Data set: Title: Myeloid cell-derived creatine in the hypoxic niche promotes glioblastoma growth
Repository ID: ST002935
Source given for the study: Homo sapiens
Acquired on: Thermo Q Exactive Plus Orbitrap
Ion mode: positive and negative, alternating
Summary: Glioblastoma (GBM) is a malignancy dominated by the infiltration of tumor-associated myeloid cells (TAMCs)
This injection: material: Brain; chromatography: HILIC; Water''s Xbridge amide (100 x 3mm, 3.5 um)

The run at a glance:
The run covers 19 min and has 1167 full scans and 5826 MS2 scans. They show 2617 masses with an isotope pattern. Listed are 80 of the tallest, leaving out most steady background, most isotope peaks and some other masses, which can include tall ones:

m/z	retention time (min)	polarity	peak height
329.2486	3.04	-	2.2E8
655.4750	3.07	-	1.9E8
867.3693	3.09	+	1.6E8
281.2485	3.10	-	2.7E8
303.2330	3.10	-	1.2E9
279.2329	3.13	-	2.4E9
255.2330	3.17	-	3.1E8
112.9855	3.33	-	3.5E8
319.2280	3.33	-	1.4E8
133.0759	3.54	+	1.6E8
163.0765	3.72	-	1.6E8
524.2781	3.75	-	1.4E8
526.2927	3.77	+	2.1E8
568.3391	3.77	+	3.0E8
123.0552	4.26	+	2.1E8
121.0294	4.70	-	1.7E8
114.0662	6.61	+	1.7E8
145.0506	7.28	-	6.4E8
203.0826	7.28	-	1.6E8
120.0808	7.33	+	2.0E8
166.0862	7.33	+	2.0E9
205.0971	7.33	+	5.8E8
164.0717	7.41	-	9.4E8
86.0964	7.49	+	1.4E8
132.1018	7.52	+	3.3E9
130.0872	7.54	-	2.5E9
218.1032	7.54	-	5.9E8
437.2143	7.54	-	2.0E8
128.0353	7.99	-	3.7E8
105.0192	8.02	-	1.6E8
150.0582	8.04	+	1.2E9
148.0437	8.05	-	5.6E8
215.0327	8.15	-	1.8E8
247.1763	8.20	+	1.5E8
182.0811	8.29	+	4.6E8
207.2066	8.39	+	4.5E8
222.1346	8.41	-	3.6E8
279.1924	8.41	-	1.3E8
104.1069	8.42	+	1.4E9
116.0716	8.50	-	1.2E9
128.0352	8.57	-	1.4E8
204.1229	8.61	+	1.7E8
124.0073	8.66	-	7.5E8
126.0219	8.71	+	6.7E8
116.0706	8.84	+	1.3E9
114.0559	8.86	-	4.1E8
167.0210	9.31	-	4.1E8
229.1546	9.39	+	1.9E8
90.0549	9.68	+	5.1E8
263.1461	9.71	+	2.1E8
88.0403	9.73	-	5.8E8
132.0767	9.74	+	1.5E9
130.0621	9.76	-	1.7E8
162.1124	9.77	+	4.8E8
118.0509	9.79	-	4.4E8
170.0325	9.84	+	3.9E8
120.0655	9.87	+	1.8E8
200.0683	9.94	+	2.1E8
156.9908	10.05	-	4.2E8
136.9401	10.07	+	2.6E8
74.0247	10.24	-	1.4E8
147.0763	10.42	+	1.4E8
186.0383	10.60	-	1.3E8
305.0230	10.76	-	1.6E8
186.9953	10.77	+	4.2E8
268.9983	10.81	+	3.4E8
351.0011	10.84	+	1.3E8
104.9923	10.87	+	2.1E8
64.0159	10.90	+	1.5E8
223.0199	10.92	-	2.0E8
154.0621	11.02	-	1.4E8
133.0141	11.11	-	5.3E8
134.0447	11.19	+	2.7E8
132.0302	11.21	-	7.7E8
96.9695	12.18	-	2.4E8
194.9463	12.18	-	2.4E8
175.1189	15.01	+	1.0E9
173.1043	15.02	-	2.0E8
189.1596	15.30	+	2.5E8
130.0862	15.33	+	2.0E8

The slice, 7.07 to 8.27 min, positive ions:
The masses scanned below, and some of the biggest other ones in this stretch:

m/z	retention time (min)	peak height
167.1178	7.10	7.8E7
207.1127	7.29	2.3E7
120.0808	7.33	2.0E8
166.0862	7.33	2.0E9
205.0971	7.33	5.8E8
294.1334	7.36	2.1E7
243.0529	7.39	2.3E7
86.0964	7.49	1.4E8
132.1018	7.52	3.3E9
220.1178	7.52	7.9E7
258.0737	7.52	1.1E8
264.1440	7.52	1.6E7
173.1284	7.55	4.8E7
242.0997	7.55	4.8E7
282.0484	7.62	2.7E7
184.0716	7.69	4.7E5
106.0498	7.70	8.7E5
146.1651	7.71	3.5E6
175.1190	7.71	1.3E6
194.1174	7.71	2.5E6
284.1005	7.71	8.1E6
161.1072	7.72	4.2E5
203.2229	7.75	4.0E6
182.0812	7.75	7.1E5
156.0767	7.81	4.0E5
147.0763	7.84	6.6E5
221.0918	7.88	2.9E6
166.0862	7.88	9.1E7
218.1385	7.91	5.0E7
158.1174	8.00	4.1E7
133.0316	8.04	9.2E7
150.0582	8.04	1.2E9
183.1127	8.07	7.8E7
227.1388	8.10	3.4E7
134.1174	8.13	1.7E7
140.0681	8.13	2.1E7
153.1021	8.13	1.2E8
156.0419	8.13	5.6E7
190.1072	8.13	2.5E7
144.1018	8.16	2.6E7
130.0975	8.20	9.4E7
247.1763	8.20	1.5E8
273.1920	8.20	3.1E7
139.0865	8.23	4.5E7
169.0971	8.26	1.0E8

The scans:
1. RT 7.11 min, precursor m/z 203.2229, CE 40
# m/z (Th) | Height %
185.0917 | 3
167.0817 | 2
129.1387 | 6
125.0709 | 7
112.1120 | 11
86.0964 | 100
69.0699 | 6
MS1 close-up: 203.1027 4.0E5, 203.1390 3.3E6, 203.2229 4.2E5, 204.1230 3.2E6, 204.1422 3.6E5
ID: Likely formula C10H26N4 ([M+H]+, ion C10H27N4+).
Possible structures for C10H26N4 [M+H]+ (probability): 0.17 Spermine, NCCCNCCCCNCCCN; 0.83 not listed
Annotated peaks: 129.1387: C7H17N2+ loss of C3H10N2; 86.0964: C5H12N+ loss of C5H15N3; 69.0699: C5H9+

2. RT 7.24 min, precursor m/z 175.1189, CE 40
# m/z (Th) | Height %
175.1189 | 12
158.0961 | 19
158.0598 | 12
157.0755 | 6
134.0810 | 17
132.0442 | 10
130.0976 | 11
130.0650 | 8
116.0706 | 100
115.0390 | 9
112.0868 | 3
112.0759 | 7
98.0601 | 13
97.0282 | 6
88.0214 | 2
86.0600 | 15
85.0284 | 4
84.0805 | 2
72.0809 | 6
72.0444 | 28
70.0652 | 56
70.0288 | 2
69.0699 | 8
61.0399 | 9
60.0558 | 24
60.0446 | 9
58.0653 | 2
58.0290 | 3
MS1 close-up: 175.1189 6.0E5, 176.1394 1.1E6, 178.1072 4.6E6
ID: Formula C6H14N4O2, ion [M+H]+. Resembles Arginine (NC(CCCNC(=N)N)C(=O)O) but not peak for peak; possibly an isomer. Belongs to Organic acids and derivatives / Carboxylic acids and derivatives.
Annotated peaks: 175.1189: C6H15N4O2+ (precursor); 130.0976: C5H12N3O+ loss of CH3NO; 116.0706: C5H10NO2+ loss of CH5N3; 112.0868: C5H10N3+ loss of CH5NO2; 98.0601: C5H8NO+ loss of CH7N3O; 72.0809: C4H10N+ loss of C2H5N3O2; 70.0652: C4H8N+ loss of C2H7N3O2

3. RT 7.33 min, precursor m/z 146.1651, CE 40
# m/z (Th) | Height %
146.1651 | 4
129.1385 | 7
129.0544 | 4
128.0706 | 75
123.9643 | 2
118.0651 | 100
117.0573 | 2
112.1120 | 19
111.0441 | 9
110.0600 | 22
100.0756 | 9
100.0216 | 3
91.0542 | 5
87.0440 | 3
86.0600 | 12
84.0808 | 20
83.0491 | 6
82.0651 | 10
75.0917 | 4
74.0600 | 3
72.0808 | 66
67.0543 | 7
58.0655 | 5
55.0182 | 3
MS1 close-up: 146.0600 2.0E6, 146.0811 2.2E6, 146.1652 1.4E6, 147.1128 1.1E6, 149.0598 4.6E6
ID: The ion is C7H20N3+. Some main peaks are unassigned, so the spectrum may be mixed. The spectrum may be mixed.

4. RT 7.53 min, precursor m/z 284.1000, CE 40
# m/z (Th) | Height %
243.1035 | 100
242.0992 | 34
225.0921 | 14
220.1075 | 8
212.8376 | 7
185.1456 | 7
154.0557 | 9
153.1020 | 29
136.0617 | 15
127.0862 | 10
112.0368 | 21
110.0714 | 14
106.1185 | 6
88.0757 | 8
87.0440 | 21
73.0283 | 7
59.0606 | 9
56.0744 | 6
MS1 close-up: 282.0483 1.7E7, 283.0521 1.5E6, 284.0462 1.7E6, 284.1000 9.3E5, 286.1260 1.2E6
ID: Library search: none. No confident formula. Low-mass fragments fit 153.1020 C8H13N2O+, 136.0617 C5H6N5+, 127.0862 C6H11N2O+, 110.0714 C5H8N3+, 88.0757 C4H10NO+, 87.0440 C4H7O2+, 73.0283 C3H5O2+, 59.0606 C2H7N2+. The spectrum may be mixed.

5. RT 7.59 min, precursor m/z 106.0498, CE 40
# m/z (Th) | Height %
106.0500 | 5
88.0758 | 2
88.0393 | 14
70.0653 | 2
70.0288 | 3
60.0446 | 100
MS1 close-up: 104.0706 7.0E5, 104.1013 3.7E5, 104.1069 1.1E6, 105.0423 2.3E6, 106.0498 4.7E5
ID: Likely formula C3H7NO3 ([M+H]+, ion C3H8NO3+). Class: Carboxylic acids and derivatives.
Possible structures for C3H7NO3 [M+H]+ (probability): 0.46 SERINE, NC(CO)C(=O)O; 0.54 not listed
Annotated peaks: 106.0500: C3H8NO3+ (precursor); 88.0393: C3H6NO2+ loss of H2O; 60.0446: C2H6NO+ loss of CH2O2

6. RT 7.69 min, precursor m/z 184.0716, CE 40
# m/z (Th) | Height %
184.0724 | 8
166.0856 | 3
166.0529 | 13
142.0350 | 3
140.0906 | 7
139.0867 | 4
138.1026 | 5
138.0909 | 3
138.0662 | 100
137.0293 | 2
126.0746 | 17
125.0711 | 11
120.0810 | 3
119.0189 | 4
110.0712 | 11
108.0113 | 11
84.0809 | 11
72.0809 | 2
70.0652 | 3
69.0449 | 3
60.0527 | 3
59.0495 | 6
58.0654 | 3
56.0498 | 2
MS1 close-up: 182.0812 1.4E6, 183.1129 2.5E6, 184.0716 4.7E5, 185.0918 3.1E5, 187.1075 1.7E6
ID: Likely formula C7H9N3O3 ([M+H]+, ion C7H10N3O3+).
Annotated peaks: 184.0724: C7H10N3O3+ (precursor); 138.0662: C6H8N3O+ loss of CH2O2; 125.0711: C6H9N2O+ loss of CHNO2; 110.0712: C5H8N3+ loss of C2H2O3; 84.0809: C5H10N+ loss of C2N2O3; 59.0495: C3H7O+ loss of C4H3N3O2

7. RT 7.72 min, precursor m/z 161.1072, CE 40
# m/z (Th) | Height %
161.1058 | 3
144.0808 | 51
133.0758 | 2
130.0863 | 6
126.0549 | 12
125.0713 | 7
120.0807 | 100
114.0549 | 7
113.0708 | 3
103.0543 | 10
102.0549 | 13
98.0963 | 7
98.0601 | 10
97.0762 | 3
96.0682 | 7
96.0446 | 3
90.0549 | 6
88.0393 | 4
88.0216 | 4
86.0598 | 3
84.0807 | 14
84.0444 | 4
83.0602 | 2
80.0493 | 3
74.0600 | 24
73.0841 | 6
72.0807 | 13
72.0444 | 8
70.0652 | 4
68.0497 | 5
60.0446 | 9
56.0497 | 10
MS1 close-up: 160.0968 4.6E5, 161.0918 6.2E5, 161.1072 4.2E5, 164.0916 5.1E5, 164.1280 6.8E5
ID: Best ion formula, uncertain: C10H13N2+. The spectrum may be mixed.
Annotated peaks: 161.1058: C10H13N2+ (precursor); 144.0808: C10H10N+ loss of NH3; 120.0807: C8H10N+ loss of C2H3N; 103.0543: C8H7+ loss of C2H6N2; 84.0807: C5H10N+ loss of C5H3N; 72.0807: C4H10N+ loss of C6H3N; 68.0497: C4H6N+ loss of C6H7N; 56.0497: C3H6N+ loss of C7H7N

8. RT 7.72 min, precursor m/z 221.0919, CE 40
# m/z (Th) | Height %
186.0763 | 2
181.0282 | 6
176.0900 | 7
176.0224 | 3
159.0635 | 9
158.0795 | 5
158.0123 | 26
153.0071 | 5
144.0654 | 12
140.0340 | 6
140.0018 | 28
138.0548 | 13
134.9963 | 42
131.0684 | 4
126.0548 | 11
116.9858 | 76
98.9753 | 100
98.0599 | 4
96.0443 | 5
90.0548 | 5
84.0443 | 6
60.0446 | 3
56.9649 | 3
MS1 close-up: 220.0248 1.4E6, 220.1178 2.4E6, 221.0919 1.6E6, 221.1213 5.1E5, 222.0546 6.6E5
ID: Reads as calcium adduct ion (CaC5H17N4O3+).

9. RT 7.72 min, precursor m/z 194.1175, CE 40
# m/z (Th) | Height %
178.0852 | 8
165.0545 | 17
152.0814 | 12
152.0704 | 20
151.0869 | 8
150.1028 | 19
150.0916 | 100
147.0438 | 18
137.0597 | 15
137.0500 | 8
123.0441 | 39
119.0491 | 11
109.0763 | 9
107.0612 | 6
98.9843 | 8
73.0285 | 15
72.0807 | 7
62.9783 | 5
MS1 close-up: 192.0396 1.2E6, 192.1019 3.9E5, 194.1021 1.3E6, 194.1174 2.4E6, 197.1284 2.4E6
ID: The ion is C11H16NO2+.
Annotated peaks: 178.0852: C10H12NO2+ loss of CH4; 152.0704: C8H10NO2+ loss of C3H6; 150.0916: C9H12NO+ loss of C2H4O; 137.0597: C8H9O2+ loss of C3H7N; 123.0441: C7H7O2+ loss of C4H9N; 119.0491: C8H7O+ loss of C3H9NO; 73.0285: C3H5O2+ loss of C8H11N; 72.0807: C4H10N+ loss of C7H6O2

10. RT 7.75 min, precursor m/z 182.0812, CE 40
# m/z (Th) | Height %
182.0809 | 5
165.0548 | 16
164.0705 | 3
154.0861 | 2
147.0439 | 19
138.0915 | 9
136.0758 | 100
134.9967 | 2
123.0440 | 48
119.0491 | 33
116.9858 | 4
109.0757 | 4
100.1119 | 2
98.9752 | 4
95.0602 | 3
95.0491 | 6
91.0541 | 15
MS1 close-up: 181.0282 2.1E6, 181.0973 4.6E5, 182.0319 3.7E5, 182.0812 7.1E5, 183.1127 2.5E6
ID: [M+H]+ of Tyrosine (C9H11NO3); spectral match. NC(Cc1ccc(O)cc1)C(=O)O.
Annotated peaks: 182.0809: C9H12NO3+ (precursor); 165.0548: C9H9O3+ loss of NH3; 147.0439: C9H7O2+ loss of H2O + NH3; 136.0758: C8H10NO+ loss of CH2O2; 123.0440: C7H7O2+ loss of C2H5NO; 119.0491: C8H7O+ loss of CH5NO2; 95.0491: C6H7O+ loss of C3H5NO2; 91.0541: C7H7+ loss of C2H5NO3

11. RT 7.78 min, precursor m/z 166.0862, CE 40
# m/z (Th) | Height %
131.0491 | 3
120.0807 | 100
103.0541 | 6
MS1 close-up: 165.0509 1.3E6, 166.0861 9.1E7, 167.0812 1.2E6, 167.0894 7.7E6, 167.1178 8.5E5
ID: [M+H]+ of C9H11NO2: Phenylalanine, NC(Cc1ccccc1)C(=O)O. Class: Carboxylic acids and derivatives.
Possible structures for C9H11NO2 [M+H]+ (probability): 0.94 Phenylalanine, NC(Cc1ccccc1)C(=O)O; 0.06 not listed
Annotated peaks: 120.0807: C8H10N+ phenylalanine immonium; 103.0541: C8H7+ loss of CH5NO2

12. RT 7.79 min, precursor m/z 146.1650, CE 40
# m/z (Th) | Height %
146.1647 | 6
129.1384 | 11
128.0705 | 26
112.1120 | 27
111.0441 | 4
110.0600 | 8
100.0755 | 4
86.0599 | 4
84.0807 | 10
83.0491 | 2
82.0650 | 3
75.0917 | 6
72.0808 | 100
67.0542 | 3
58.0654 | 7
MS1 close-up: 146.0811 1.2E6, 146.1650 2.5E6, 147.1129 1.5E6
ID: [M+H]+ of spermidine (C7H19N3); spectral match. NCCCCNCCCN.
Annotated peaks: 146.1647: C7H20N3+ (precursor); 129.1384: C7H17N2+ loss of NH3; 75.0917: C3H11N2+ loss of C4H9N; 72.0808: C4H10N+ loss of C3H10N2; 58.0654: C3H8N+ loss of C4H12N2

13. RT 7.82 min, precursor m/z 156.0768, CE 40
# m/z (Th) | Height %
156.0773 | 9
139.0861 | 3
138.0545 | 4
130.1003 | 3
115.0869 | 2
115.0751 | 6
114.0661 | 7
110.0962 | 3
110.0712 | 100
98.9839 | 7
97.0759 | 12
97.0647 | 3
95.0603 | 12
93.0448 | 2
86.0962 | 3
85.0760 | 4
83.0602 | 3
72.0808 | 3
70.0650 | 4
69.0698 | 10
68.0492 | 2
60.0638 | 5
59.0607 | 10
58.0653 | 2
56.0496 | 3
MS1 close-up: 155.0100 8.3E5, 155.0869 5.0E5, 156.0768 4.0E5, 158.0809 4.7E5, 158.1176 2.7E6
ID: The ion is C6H10N3O2+. Another ion of the same compound would help confirm this.
Annotated peaks: 156.0773: C6H10N3O2+ (precursor); 114.0661: C4H8N3O+ loss of C2H2O; 110.0712: C5H8N3+ loss of CH2O2; 97.0759: C5H9N2+ loss of CHNO2; 95.0603: C5H7N2+ loss of CH3NO2; 85.0760: C4H9N2+ loss of C2HNO2; 70.0650: C4H8N+ loss of C2H2N2O2; 69.0698: C5H9+ loss of CHN3O2; 59.0607: C2H7N2+ loss of C4H3NO2

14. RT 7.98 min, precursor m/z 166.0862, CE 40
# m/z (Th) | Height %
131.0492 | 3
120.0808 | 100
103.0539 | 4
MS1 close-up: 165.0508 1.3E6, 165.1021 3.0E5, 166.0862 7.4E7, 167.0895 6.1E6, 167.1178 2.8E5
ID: [M+H]+ of C9H11NO2: Phenylalanine, NC(Cc1ccccc1)C(=O)O. Class: Carboxylic acids and derivatives.
Possible structures for C9H11NO2 [M+H]+ (probability): 0.94 Phenylalanine, NC(Cc1ccccc1)C(=O)O; 0.06 not listed
Annotated peaks: 120.0808: C8H10N+ phenylalanine immonium

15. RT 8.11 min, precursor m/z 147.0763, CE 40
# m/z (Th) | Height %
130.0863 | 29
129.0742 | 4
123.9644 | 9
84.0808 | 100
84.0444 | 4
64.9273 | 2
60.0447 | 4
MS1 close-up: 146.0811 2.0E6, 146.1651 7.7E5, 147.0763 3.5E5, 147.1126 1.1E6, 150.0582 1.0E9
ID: The ion is C5H11N2O3+. The spectrum may be mixed.

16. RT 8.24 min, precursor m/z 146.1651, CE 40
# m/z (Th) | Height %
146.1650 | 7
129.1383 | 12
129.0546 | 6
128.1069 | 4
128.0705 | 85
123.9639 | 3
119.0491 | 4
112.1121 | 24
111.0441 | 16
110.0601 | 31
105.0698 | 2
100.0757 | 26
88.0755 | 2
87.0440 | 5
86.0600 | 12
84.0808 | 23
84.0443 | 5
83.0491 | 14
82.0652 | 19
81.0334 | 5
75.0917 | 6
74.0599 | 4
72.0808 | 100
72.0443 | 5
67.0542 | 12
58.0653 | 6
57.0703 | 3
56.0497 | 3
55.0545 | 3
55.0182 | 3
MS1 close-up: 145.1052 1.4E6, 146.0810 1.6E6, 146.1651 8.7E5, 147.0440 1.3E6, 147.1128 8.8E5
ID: Likely spermidine, NCCCCNCCCN or a close isomer (C7H19N3, [M+H]+). Some main peaks are unassigned, so the spectrum may be mixed. The spectrum may be mixed.

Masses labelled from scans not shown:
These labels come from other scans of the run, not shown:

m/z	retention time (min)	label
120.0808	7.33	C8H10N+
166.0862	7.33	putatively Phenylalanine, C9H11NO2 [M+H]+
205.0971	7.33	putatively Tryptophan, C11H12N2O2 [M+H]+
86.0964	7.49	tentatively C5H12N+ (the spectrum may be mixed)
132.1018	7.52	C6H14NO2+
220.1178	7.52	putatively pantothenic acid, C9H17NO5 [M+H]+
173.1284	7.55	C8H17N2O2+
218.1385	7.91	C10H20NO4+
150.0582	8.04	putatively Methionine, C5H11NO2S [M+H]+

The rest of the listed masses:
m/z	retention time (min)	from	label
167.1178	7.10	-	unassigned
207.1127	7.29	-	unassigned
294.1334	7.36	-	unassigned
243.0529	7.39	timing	probably [M+K]+ of the molecule that gives 205.0971 (putatively Tryptophan)
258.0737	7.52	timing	probably [M+K]+ of the molecule that gives 220.1178 (putatively pantothenic acid)
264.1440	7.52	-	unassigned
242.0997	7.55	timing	probably [M+Na]+ of the molecule that gives 220.1178 (putatively pantothenic acid)
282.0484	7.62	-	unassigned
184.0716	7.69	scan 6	probably C7H9N3O3 [M+H]+
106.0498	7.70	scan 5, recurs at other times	probably C3H7NO3 [M+H]+ (perhaps background, or a peak's tail)
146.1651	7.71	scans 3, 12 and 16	putatively spermidine, C7H19N3 [M+H]+
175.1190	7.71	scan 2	tentatively Arginine or an isomer, C6H14N4O2 [M+H]+
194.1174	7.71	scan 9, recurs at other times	C11H16NO2+ (perhaps background, or a peak's tail)
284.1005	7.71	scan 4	unassigned
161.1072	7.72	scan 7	tentatively C10H13N2+ (the spectrum may be mixed)
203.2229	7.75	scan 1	probably C10H26N4 [M+H]+
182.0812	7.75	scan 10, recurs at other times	putatively Tyrosine, C9H11NO3 [M+H]+ (perhaps background, or a peak's tail)
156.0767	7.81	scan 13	probably C6H10N3O2+
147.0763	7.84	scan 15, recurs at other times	probably C5H11N2O3+ (the spectrum may be mixed) (perhaps background, or a peak's tail)
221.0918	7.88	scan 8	probably a calcium adduct ion
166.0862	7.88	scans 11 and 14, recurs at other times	Phenylalanine, C9H11NO2 [M+H]+ (perhaps background, or a peak's tail)
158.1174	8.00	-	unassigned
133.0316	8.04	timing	probably [M+H-NH3]+ of the molecule that gives 150.0582 (putatively Methionine)
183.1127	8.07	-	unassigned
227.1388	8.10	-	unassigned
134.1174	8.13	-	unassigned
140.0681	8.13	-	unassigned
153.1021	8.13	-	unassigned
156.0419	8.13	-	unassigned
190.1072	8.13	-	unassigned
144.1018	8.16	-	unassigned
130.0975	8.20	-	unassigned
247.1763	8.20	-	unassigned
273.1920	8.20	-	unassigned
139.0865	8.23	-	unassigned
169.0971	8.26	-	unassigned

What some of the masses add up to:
- At 7.33 min, 2 masses probably come from one molecule, putatively Tryptophan (C11H12N2O2): 205.0971 [M+H]+ and 243.0529 [M+K]+.
- At 7.52 min, 3 masses probably come from one molecule, putatively pantothenic acid (C9H17NO5): 220.1178 [M+H]+, 242.0997 [M+Na]+ and 258.0737 [M+K]+.
- At 8.04 min, 2 masses probably come from one molecule, putatively Methionine (C5H11NO2S): 150.0582 [M+H]+ and 133.0316 [M+H-NH3]+.